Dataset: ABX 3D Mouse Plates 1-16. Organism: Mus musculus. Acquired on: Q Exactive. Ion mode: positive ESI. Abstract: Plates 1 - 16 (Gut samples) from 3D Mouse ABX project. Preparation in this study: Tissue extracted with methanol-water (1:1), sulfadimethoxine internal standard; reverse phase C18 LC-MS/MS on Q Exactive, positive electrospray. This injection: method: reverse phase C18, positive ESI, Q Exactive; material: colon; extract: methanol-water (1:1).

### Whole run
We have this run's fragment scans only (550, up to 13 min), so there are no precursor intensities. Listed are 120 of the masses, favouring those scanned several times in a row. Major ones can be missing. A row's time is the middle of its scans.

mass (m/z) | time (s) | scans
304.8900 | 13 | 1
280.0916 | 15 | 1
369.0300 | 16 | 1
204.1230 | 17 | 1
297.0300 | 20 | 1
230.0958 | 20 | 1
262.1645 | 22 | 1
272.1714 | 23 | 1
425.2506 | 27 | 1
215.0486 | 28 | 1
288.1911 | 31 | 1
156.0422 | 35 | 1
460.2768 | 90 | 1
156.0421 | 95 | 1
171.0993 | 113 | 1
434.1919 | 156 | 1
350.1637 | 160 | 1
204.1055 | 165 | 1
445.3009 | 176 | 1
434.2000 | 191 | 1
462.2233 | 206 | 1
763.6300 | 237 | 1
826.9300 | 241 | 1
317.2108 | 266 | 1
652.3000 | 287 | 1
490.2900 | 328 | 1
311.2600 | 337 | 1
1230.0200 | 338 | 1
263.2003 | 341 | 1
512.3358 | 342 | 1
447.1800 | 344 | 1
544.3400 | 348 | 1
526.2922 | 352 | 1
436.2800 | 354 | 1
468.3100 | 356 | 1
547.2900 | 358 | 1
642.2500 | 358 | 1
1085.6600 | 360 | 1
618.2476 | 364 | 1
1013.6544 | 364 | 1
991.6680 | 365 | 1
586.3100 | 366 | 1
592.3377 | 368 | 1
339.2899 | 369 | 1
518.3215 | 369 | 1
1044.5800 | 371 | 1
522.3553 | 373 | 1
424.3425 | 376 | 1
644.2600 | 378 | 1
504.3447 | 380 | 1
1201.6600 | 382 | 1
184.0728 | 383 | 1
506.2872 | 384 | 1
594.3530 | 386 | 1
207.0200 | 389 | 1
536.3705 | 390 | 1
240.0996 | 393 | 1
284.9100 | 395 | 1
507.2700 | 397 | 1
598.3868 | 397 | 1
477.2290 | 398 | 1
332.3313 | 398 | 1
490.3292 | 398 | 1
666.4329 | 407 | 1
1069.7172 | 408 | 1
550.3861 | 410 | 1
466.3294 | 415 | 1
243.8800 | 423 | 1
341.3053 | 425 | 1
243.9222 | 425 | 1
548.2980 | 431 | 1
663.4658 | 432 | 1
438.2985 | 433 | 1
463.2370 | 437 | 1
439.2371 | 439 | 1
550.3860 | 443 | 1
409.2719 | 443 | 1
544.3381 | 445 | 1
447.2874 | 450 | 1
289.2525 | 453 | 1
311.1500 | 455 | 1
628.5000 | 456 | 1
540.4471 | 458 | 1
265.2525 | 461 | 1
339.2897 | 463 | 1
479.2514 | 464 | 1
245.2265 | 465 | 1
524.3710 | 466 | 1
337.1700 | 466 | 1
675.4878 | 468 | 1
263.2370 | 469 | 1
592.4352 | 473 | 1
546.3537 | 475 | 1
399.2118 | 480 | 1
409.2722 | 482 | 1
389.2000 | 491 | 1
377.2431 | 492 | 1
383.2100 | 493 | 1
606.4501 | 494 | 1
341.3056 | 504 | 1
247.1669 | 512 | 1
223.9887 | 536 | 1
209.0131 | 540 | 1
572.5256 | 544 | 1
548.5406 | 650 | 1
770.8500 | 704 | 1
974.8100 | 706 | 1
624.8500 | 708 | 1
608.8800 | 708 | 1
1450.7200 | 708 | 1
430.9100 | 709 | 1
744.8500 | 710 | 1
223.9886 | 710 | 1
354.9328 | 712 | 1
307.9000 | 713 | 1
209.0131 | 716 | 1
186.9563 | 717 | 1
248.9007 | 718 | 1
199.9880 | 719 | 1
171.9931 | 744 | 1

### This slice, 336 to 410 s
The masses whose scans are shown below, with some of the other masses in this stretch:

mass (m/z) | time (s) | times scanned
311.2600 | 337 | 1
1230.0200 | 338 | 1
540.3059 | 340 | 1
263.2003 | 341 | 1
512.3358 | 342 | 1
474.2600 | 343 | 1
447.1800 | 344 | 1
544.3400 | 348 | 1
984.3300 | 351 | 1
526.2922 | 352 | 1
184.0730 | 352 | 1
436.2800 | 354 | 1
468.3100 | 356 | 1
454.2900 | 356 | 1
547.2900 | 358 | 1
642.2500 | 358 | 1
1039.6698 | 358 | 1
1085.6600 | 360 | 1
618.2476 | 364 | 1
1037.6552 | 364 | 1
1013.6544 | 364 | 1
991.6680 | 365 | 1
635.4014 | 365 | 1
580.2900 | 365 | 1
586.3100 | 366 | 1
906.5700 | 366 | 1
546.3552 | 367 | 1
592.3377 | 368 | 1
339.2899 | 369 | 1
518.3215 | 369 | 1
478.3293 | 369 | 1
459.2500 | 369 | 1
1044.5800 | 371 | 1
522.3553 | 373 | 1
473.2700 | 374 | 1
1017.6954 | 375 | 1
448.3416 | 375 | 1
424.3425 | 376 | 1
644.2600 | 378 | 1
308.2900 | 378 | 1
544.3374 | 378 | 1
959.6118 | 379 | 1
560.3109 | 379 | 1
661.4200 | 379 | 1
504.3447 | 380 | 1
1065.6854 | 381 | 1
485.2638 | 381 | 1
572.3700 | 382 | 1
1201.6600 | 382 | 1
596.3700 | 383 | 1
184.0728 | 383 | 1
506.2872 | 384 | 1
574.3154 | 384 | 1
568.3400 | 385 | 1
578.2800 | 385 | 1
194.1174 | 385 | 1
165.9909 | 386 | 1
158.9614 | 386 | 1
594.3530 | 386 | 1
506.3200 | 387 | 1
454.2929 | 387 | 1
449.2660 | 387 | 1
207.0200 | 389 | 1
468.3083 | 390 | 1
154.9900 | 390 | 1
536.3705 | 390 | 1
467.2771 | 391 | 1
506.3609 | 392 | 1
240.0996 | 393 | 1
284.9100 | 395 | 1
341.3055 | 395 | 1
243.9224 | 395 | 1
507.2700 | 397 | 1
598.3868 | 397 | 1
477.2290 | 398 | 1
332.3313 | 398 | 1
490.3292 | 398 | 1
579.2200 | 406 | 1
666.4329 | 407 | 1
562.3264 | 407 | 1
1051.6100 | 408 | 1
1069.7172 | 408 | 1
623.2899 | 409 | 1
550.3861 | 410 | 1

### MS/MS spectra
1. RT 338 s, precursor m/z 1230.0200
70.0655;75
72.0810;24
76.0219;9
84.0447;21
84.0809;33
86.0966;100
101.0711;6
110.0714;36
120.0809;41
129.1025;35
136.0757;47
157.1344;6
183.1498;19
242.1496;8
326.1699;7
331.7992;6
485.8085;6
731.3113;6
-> Small ions: 157.1344 C8H17N2O+, 136.0757 C8H10NO+, 129.1025 C6H13N2O+, 120.0809 C8H10N+, 110.0714 C5H8N3+, 101.0711 C4H9N2O+, 86.0966 C5H12N+, 84.0809 C5H10N+, 84.0447 C4H6NO+, 72.0810 C4H10N+, 70.0655 C4H8N+. Often a marker: 136.0757 (tyrosine immonium), 120.0809 (phenylalanine immonium), 110.0714 (histidine immonium); isomers are possible. No confident formula. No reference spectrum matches.

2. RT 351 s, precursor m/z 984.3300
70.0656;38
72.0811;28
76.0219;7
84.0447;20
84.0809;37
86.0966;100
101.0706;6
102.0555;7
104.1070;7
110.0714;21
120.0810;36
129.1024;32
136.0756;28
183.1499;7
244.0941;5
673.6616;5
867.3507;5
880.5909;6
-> Small ions: 129.1024 C6H13N2O+, 120.0810 C8H10N+, 110.0714 C5H8N3+, 104.1070 C5H14NO+, 102.0555 C4H8NO2+, 101.0706 C4H9N2O+, 86.0966 C5H12N+, 84.0809 C5H10N+, 84.0447 C4H6NO+, 72.0811 C4H10N+, 70.0656 C4H8N+. Often a marker: 120.0810 (phenylalanine immonium), 110.0714 (histidine immonium), 86.0966 (leucine or isoleucine immonium); isomers are possible. No confident formula. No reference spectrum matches.

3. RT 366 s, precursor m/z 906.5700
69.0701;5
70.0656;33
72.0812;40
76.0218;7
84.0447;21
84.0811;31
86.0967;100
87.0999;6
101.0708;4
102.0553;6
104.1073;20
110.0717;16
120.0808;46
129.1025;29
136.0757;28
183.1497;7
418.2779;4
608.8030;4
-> Small ions: 136.0757 C8H10NO+, 129.1025 C6H13N2O+, 120.0808 C8H10N+, 104.1073 C5H14NO+, 102.0553 C4H8NO2+, 86.0967 C5H12N+, 84.0811 C5H10N+, 84.0447 C4H6NO+, 72.0812 C4H10N+, 70.0656 C4H8N+, 69.0701 C5H9+. Often a marker: 136.0757 (tyrosine immonium), 120.0808 (phenylalanine immonium), 104.1073 (choline); isomers are possible. No confident formula. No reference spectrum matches.

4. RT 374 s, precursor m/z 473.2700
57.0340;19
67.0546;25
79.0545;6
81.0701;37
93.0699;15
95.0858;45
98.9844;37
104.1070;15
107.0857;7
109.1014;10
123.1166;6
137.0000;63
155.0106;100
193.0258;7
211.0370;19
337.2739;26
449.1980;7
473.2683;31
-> Small ions: 123.1166 C9H15+, 109.1014 C8H13+, 107.0857 C8H11+, 104.1070 C5H14NO+, 95.0858 C7H11+, 93.0699 C7H9+, 81.0701 C6H9+, 79.0545 C6H7+, 67.0546 C5H7+, 57.0340 C3H5O+. No confident formula. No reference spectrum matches.

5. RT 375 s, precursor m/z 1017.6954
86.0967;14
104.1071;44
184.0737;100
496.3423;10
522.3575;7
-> Small ions: 104.1071 C5H14NO+, 86.0967 C5H12N+. Often a marker: 104.1071 (choline); isomers are possible. No confident formula. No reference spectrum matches.

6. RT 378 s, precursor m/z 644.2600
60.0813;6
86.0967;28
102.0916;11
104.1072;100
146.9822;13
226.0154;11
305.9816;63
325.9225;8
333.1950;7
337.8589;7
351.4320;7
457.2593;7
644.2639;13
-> Small ions: 104.1072 C5H14NO+, 102.0916 C5H12NO+, 86.0967 C5H12N+, 60.0813 C3H10N+. Often a marker: 104.1072 (choline), 86.0967 (leucine or isoleucine immonium); isomers are possible. No confident formula. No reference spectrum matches.

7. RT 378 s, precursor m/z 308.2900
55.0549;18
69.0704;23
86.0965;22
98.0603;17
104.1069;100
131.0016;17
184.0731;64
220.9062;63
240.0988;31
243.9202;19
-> Small ions: 104.1069 C5H14NO+, 98.0603 C5H8NO+, 86.0965 C5H12N+, 69.0704 C5H9+, 55.0549 C4H7+. Often a marker: 104.1069 (choline); isomers are possible. No confident formula. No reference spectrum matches.

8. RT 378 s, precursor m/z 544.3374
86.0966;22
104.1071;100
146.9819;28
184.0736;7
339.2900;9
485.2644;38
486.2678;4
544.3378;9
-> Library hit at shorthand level: LPC 18:1 | C26H52NO7P | [M+Na]+.
Annotated peaks: 86.0966 = C5H12N+ | 104.1071 = C5H14NO+ | 146.9819 = C2H5NaO4P+ | 339.2900 = C21H39O3+ | 485.2644 = C23H43NaO7P+ | 544.3378 = precursor

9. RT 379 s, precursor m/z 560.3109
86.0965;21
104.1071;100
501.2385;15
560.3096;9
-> Comes out with scan 8, and the two masses fit one molecule, C26H52NO7P, as [M+Na]+ there and [M+K]+ here. Probably LPC 18:1, C26H52NO7P, as [M+K]+. (p = 0.89).
Annotated peaks: 86.0965 = C5H12N+ | 104.1071 = C5H14NO+ | 501.2385 = C23H43KO7P+ | 560.3096 = precursor

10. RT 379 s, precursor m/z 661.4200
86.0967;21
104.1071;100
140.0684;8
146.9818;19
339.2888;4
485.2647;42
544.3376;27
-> Small ions: 104.1071 C5H14NO+, 86.0967 C5H12N+. Often a marker: 104.1071 (choline), 86.0967 (leucine or isoleucine immonium); isomers are possible. No confident formula. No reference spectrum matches.

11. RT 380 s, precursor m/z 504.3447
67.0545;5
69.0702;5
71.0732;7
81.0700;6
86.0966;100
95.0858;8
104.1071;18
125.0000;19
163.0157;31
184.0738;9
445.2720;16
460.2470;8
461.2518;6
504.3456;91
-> Best ion formula, uncertain: C26H51NO6P+. (p = 0.84).
Annotated peaks: 67.0545 = C5H7+ | 69.0702 = C5H9+ | 81.0700 = C6H9+ | 86.0966 = C5H12N+ | 95.0858 = C7H11+ | 104.1071 = C5H14NO+ | 125.0000 = C2H6O4P+ | 163.0157 = C5H8O4P+ | 184.0738 = C5H15NO4P+ | 445.2720 = C23H42O6P+ | 504.3456 = precursor

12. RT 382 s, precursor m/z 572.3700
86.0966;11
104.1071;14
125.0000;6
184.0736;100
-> LPC 22:4, C30H54NO7P, [M+H]+; lysophosphatidylcholine by its class-specific fragments.
Annotated peaks: 86.0966 = C5H12N+ | 104.1071 = C5H14NO+ | 125.0000 = C2H6O4P+ | 184.0736 = C5H15NO4P+

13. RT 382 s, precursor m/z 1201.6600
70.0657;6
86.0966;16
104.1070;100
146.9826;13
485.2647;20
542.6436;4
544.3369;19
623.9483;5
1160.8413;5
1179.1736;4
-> Small ions: 104.1070 C5H14NO+, 86.0966 C5H12N+, 70.0657 C4H8N+. Often a marker: 104.1070 (choline), 86.0966 (leucine or isoleucine immonium); isomers are possible. No confident formula. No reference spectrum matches.

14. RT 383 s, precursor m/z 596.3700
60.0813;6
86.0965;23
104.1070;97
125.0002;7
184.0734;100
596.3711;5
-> A weak lead: LPC 24:6, C32H54NO7P, [M+H]+. (p = 0.58).
Annotated peaks: 60.0813 = C3H10N+ | 86.0965 = C5H12N+ | 104.1070 = C5H14NO+ | 125.0002 = C2H6O4P+ | 184.0734 = C5H15NO4P+ | 596.3711 = precursor

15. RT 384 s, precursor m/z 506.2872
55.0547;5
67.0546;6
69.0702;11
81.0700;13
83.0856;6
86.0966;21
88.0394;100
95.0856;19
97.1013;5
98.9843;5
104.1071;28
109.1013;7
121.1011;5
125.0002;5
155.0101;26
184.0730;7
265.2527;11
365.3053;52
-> Best ion formula, uncertain: C24H45NO8P+. This ion alone may not settle the call. (p = 0.77).
Annotated peaks: 55.0547 = C4H7+ | 67.0546 = C5H7+ | 69.0702 = C5H9+ | 81.0700 = C6H9+ | 83.0856 = C6H11+ | 86.0966 = C5H12N+ | 88.0394 = C3H6NO2+ | 95.0856 = C7H11+ | 97.1013 = C7H13+ | 98.9843 = H4O4P+ | 104.1071 = C5H14NO+ | 109.1013 = C8H13+ | 121.1011 = C9H13+ | 125.0002 = C2H6O4P+ | 155.0101 = C3H8O5P+ | 184.0730 = C5H15NO4P+ | 265.2527 = C18H33O+ | 365.3053 = C23H41O3+

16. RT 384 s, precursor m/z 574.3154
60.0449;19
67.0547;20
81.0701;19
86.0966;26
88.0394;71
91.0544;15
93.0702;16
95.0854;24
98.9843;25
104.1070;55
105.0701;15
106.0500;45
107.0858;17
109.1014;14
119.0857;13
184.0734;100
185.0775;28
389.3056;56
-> Probably LPS 22:4, C28H48NO9P, as [M+H]+. (p = 0.71).
Annotated peaks: 60.0449 = C2H6NO+ | 67.0547 = C5H7+ | 81.0701 = C6H9+ | 86.0966 = C5H12N+ | 88.0394 = C3H6NO2+ | 91.0544 = C7H7+ | 93.0702 = C7H9+ | 95.0854 = C7H11+ | 98.9843 = H4O4P+ | 104.1070 = C5H14NO+ | 105.0701 = C8H9+ | 106.0500 = C3H8NO3+ | 107.0858 = C8H11+ | 109.1014 = C8H13+ | 119.0857 = C9H11+ | 184.0734 = C5H15NO4P+ | 389.3056 = C25H41O3+

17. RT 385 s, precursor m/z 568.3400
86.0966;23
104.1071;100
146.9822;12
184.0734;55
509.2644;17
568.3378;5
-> Likely formula C28H52NO7P ([M+Na]+, ion C28H52NNaO7P+). (p = 0.70). Likely class: Glycerophospholipids.
Annotated peaks: 86.0966 = C5H12N+ | 104.1071 = C5H14NO+ | 146.9822 = C2H5NaO4P+ | 509.2644 = C25H43NaO7P+ | 568.3378 = precursor

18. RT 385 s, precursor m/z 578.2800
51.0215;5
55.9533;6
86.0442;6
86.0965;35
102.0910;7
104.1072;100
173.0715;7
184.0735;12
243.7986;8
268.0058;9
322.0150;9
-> Small ions: 104.1072 C5H14NO+, 86.0965 C5H12N+. Often a marker: 104.1072 (choline); isomers are possible. No confident formula. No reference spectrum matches.

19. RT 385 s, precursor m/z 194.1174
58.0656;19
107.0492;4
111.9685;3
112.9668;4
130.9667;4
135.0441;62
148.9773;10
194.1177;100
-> Ion formula C11H16NO2+; adduct and structure open. A better scan would help confirm this. (p = 0.98).
Annotated peaks: 58.0656 = C3H8N+ | 107.0492 = C7H7O+ | 135.0441 = C8H7O2+ | 194.1177 = precursor
Candidates for C11H16NO2 [M]+, with the chance of each: (4-carboxyphenyl)methyl-trimethylazanium, C[N+](C)(C)Cc1ccc(C(=O)O)cc1, p=34% | none of these, p=66%

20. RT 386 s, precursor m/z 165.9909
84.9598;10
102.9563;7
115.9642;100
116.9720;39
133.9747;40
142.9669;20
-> Likely inorganic or metal-containing ion. (p = 0.80)

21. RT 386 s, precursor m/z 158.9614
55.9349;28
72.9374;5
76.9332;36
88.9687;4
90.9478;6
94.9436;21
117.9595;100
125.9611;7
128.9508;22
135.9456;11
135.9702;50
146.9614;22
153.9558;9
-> Likely salt cluster ion. (p = 0.80)

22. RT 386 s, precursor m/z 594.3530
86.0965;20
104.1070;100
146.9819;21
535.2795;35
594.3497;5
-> Comes out with scan 12, and together they fit one molecule, C30H54NO7P, as [M+H]+ there and [M+Na]+ here. A weak lead: LPC 22:4, C30H54NO7P, [M+Na]+. (p = 0.62).
Annotated peaks: 86.0965 = C5H12N+ | 104.1070 = C5H14NO+ | 146.9819 = C2H5NaO4P+ | 535.2795 = C27H45NaO7P+ | 594.3497 = precursor

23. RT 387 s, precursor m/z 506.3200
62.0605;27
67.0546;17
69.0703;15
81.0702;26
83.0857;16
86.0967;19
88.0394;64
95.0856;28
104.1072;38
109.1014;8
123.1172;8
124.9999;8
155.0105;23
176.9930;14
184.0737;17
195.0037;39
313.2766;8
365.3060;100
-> Small ions: 123.1172 C9H15+, 109.1014 C8H13+, 104.1072 C5H14NO+, 95.0856 C7H11+, 88.0394 C3H6NO2+, 86.0967 C5H12N+, 83.0857 C6H11+, 81.0702 C6H9+, 69.0703 C5H9+, 67.0546 C5H7+, 62.0605 C2H8NO+. Often a marker: 104.1072 (choline); isomers are possible. Formula candidates: C25H45N3NaO6+, score 0.15. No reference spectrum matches.

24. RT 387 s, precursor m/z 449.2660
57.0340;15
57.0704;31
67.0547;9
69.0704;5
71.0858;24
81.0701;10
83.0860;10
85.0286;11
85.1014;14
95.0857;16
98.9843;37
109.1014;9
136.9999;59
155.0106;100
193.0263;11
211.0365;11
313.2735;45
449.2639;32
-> Best ion formula, uncertain: C22H42O7P+. This ion alone may not settle the call. (p = 0.73).
Annotated peaks: 57.0340 = C3H5O+ | 57.0704 = C4H9+ | 67.0547 = C5H7+ | 69.0704 = C5H9+ | 71.0858 = C5H11+ | 81.0701 = C6H9+ | 83.0860 = C6H11+ | 85.0286 = C4H5O2+ | 85.1014 = C6H13+ | 95.0857 = C7H11+ | 98.9843 = H4O4P+ | 109.1014 = C8H13+ | 136.9999 = C3H6O4P+ | 155.0106 = C3H8O5P+ | 193.0263 = C6H10O5P+ | 211.0365 = C6H12O6P+ | 313.2735 = C19H37O3+ | 449.2639 = precursor

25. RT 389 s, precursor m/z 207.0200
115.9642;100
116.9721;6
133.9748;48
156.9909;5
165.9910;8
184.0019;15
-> Likely inorganic or metal-containing ion. A better scan would help confirm this. (p = 0.78)

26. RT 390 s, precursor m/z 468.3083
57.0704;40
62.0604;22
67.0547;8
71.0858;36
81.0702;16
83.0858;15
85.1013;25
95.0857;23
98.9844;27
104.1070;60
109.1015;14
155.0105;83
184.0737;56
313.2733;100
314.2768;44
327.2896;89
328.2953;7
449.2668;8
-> Ion formula C22H47NO7P+; adduct and structure open. A better scan would help confirm this. (p = 0.96).
Annotated peaks: 57.0704 = C4H9+ | 62.0604 = C2H8NO+ | 67.0547 = C5H7+ | 71.0858 = C5H11+ | 81.0702 = C6H9+ | 83.0858 = C6H11+ | 85.1013 = C6H13+ | 95.0857 = C7H11+ | 98.9844 = H4O4P+ | 104.1070 = C5H14NO+ | 109.1015 = C8H13+ | 155.0105 = C3H8O5P+ | 184.0737 = C5H15NO4P+ | 313.2733 = C19H37O3+ | 327.2896 = C20H39O3+

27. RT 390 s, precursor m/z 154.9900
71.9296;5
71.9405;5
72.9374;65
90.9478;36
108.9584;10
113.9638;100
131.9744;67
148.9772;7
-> Likely inorganic or metal-containing ion. (p = 0.80)

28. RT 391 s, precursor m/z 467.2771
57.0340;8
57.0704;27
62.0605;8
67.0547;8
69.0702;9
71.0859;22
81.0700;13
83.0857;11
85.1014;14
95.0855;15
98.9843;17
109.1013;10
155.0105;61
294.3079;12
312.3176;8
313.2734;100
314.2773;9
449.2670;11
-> Best ion formula, uncertain: C22H44O8P+. (p = 0.68).
Annotated peaks: 57.0340 = C3H5O+ | 57.0704 = C4H9+ | 67.0547 = C5H7+ | 69.0702 = C5H9+ | 71.0859 = C5H11+ | 81.0700 = C6H9+ | 83.0857 = C6H11+ | 85.1014 = C6H13+ | 95.0855 = C7H11+ | 98.9843 = H4O4P+ | 109.1013 = C8H13+ | 155.0105 = C3H8O5P+ | 313.2734 = C19H37O3+ | 449.2670 = C22H42O7P+

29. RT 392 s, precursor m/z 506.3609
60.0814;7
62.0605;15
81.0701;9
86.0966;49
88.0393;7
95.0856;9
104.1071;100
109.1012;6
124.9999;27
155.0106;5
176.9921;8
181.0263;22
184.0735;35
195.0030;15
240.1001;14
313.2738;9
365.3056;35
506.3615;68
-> Likely formula C26H52NO6P ([M+H]+, ion C26H53NO6P+). (p = 0.90).
Annotated peaks: 60.0814 = C3H10N+ | 62.0605 = C2H8NO+ | 81.0701 = C6H9+ | 86.0966 = C5H12N+ | 88.0393 = C3H6NO2+ | 95.0856 = C7H11+ | 104.1071 = C5H14NO+ | 109.1012 = C8H13+ | 124.9999 = C2H6O4P+ | 155.0106 = C3H8O5P+ | 181.0263 = C5H10O5P+ | 184.0735 = C5H15NO4P+ | 240.1001 = C8H19NO5P+ | 313.2738 = C19H37O3+ | 365.3056 = C23H41O3+ | 506.3615 = precursor

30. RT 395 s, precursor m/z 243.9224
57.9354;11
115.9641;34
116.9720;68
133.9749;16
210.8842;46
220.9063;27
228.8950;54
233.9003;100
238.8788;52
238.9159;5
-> Likely inorganic or metal-containing ion. (p = 0.80)

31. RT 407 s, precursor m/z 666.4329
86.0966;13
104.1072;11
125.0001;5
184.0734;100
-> A weak lead: PC 25:1;O2, C33H64NO10P, [M+H]+. (p = 0.69).
Annotated peaks: 86.0966 = C5H12N+ | 104.1072 = C5H14NO+ | 125.0001 = C2H6O4P+ | 184.0734 = C5H15NO4P+

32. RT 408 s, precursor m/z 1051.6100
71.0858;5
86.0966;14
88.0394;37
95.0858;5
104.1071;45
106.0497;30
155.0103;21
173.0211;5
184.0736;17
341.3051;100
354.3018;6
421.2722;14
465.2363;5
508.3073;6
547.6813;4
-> Small ions: 106.0497 C3H8NO3+, 104.1071 C5H14NO+, 95.0858 C7H11+, 88.0394 C3H6NO2+, 86.0966 C5H12N+. Often a marker: 104.1071 (choline); isomers are possible. No confident formula. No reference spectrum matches.

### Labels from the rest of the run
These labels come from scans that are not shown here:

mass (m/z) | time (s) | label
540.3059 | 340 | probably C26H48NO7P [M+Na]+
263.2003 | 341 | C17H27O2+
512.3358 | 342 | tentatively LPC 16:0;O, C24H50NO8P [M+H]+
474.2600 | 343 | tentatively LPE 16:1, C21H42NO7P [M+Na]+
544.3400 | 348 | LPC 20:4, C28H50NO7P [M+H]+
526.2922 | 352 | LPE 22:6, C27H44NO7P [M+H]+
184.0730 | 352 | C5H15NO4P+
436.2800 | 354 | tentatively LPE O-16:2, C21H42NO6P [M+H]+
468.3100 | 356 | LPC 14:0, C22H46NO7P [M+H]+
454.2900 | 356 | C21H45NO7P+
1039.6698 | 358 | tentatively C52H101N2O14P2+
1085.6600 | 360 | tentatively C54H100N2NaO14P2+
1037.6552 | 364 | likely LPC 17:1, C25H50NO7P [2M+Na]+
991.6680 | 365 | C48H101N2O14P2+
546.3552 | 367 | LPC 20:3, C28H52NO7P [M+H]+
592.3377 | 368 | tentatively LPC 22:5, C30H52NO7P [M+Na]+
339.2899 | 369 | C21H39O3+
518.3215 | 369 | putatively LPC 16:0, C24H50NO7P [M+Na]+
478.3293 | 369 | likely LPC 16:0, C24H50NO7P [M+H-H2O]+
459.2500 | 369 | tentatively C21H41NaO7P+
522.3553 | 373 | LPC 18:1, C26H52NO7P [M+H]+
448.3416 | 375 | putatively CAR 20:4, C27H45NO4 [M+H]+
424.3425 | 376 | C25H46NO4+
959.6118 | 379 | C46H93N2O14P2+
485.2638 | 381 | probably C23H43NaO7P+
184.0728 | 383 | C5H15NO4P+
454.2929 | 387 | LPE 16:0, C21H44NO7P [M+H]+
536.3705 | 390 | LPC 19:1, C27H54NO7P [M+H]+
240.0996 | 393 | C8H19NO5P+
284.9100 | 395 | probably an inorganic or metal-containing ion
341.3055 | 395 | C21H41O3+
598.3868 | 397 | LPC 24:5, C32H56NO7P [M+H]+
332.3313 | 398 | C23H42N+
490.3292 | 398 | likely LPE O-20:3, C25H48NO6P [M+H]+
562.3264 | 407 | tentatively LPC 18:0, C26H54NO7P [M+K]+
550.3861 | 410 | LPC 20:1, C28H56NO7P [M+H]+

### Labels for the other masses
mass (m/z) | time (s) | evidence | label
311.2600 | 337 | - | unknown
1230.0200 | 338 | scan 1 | unknown
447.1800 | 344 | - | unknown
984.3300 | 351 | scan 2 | unknown
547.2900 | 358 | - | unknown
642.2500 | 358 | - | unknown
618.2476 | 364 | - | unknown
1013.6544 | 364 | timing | probably [2M+Na]+ of the molecule that gives 518.3215 (putatively LPC 16:0)
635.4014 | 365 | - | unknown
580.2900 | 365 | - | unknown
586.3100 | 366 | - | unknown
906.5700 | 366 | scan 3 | unknown
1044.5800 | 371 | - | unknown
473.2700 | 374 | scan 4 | unknown
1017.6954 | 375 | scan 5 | unknown
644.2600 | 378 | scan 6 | unknown
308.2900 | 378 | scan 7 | unknown
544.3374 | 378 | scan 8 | putatively LPC 18:1, C26H52NO7P [M+Na]+
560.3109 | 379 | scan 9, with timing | probably [M+K]+ of the molecule that gives 544.3374 (putatively LPC 18:1)
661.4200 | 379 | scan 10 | unknown
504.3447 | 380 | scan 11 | tentatively C26H51NO6P+
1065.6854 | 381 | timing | probably [2M+Na]+ of the molecule that gives 544.3374 (putatively LPC 18:1)
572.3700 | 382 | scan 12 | LPC 22:4, C30H54NO7P [M+H]+
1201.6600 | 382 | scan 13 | unknown
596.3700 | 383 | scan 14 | tentatively LPC 24:6, C32H54NO7P [M+H]+
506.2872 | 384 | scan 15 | tentatively C24H45NO8P+
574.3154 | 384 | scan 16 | likely LPS 22:4, C28H48NO9P [M+H]+
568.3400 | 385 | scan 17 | probably C28H52NO7P [M+Na]+
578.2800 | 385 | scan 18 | unknown
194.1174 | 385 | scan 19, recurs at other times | probably C11H16NO2+ (perhaps background, or a peak's tail)
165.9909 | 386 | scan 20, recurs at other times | probably an inorganic or metal-containing ion (perhaps background, or a peak's tail)
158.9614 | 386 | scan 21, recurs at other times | probably a salt cluster ion (perhaps background, or a peak's tail)
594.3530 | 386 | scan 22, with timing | probably [M+Na]+ of the molecule that gives 572.3700 (LPC 22:4)
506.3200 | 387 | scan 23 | unknown
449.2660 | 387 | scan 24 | tentatively C22H42O7P+
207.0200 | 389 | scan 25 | probably an inorganic or metal-containing ion
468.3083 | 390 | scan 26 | probably C22H47NO7P+
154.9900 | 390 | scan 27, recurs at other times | probably an inorganic or metal-containing ion (perhaps background, or a peak's tail)
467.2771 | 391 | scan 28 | tentatively C22H44O8P+
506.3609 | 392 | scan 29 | probably C26H52NO6P [M+H]+
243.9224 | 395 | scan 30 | probably an inorganic or metal-containing ion
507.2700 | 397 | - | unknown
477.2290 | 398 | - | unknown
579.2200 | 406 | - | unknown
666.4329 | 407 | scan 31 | tentatively PC 25:1;O2, C33H64NO10P [M+H]+
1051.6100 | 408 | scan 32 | unknown
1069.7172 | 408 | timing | probably [2M+Na]+ of the molecule that gives 562.3264 (tentatively LPC 18:0)
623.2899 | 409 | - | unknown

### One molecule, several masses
- At 369 s, 2 masses probably come from one molecule, putatively LPC 16:0 (C24H50NO7P): 518.3215 [M+Na]+ and 1013.6544 [2M+Na]+.
- At 378 s, 3 masses probably come from one molecule, putatively LPC 18:1 (C26H52NO7P): 544.3374 [M+Na]+, 560.3109 [M+K]+ and 1065.6854 [2M+Na]+.
- At 382 s, 2 masses probably come from one molecule, LPC 22:4 (C30H54NO7P): 572.3700 [M+H]+ and 594.3530 [M+Na]+.
- At 407 s, 2 masses probably come from one molecule, tentatively LPC 18:0 (C26H54NO7P): 562.3264 [M+K]+ and 1069.7172 [2M+Na]+.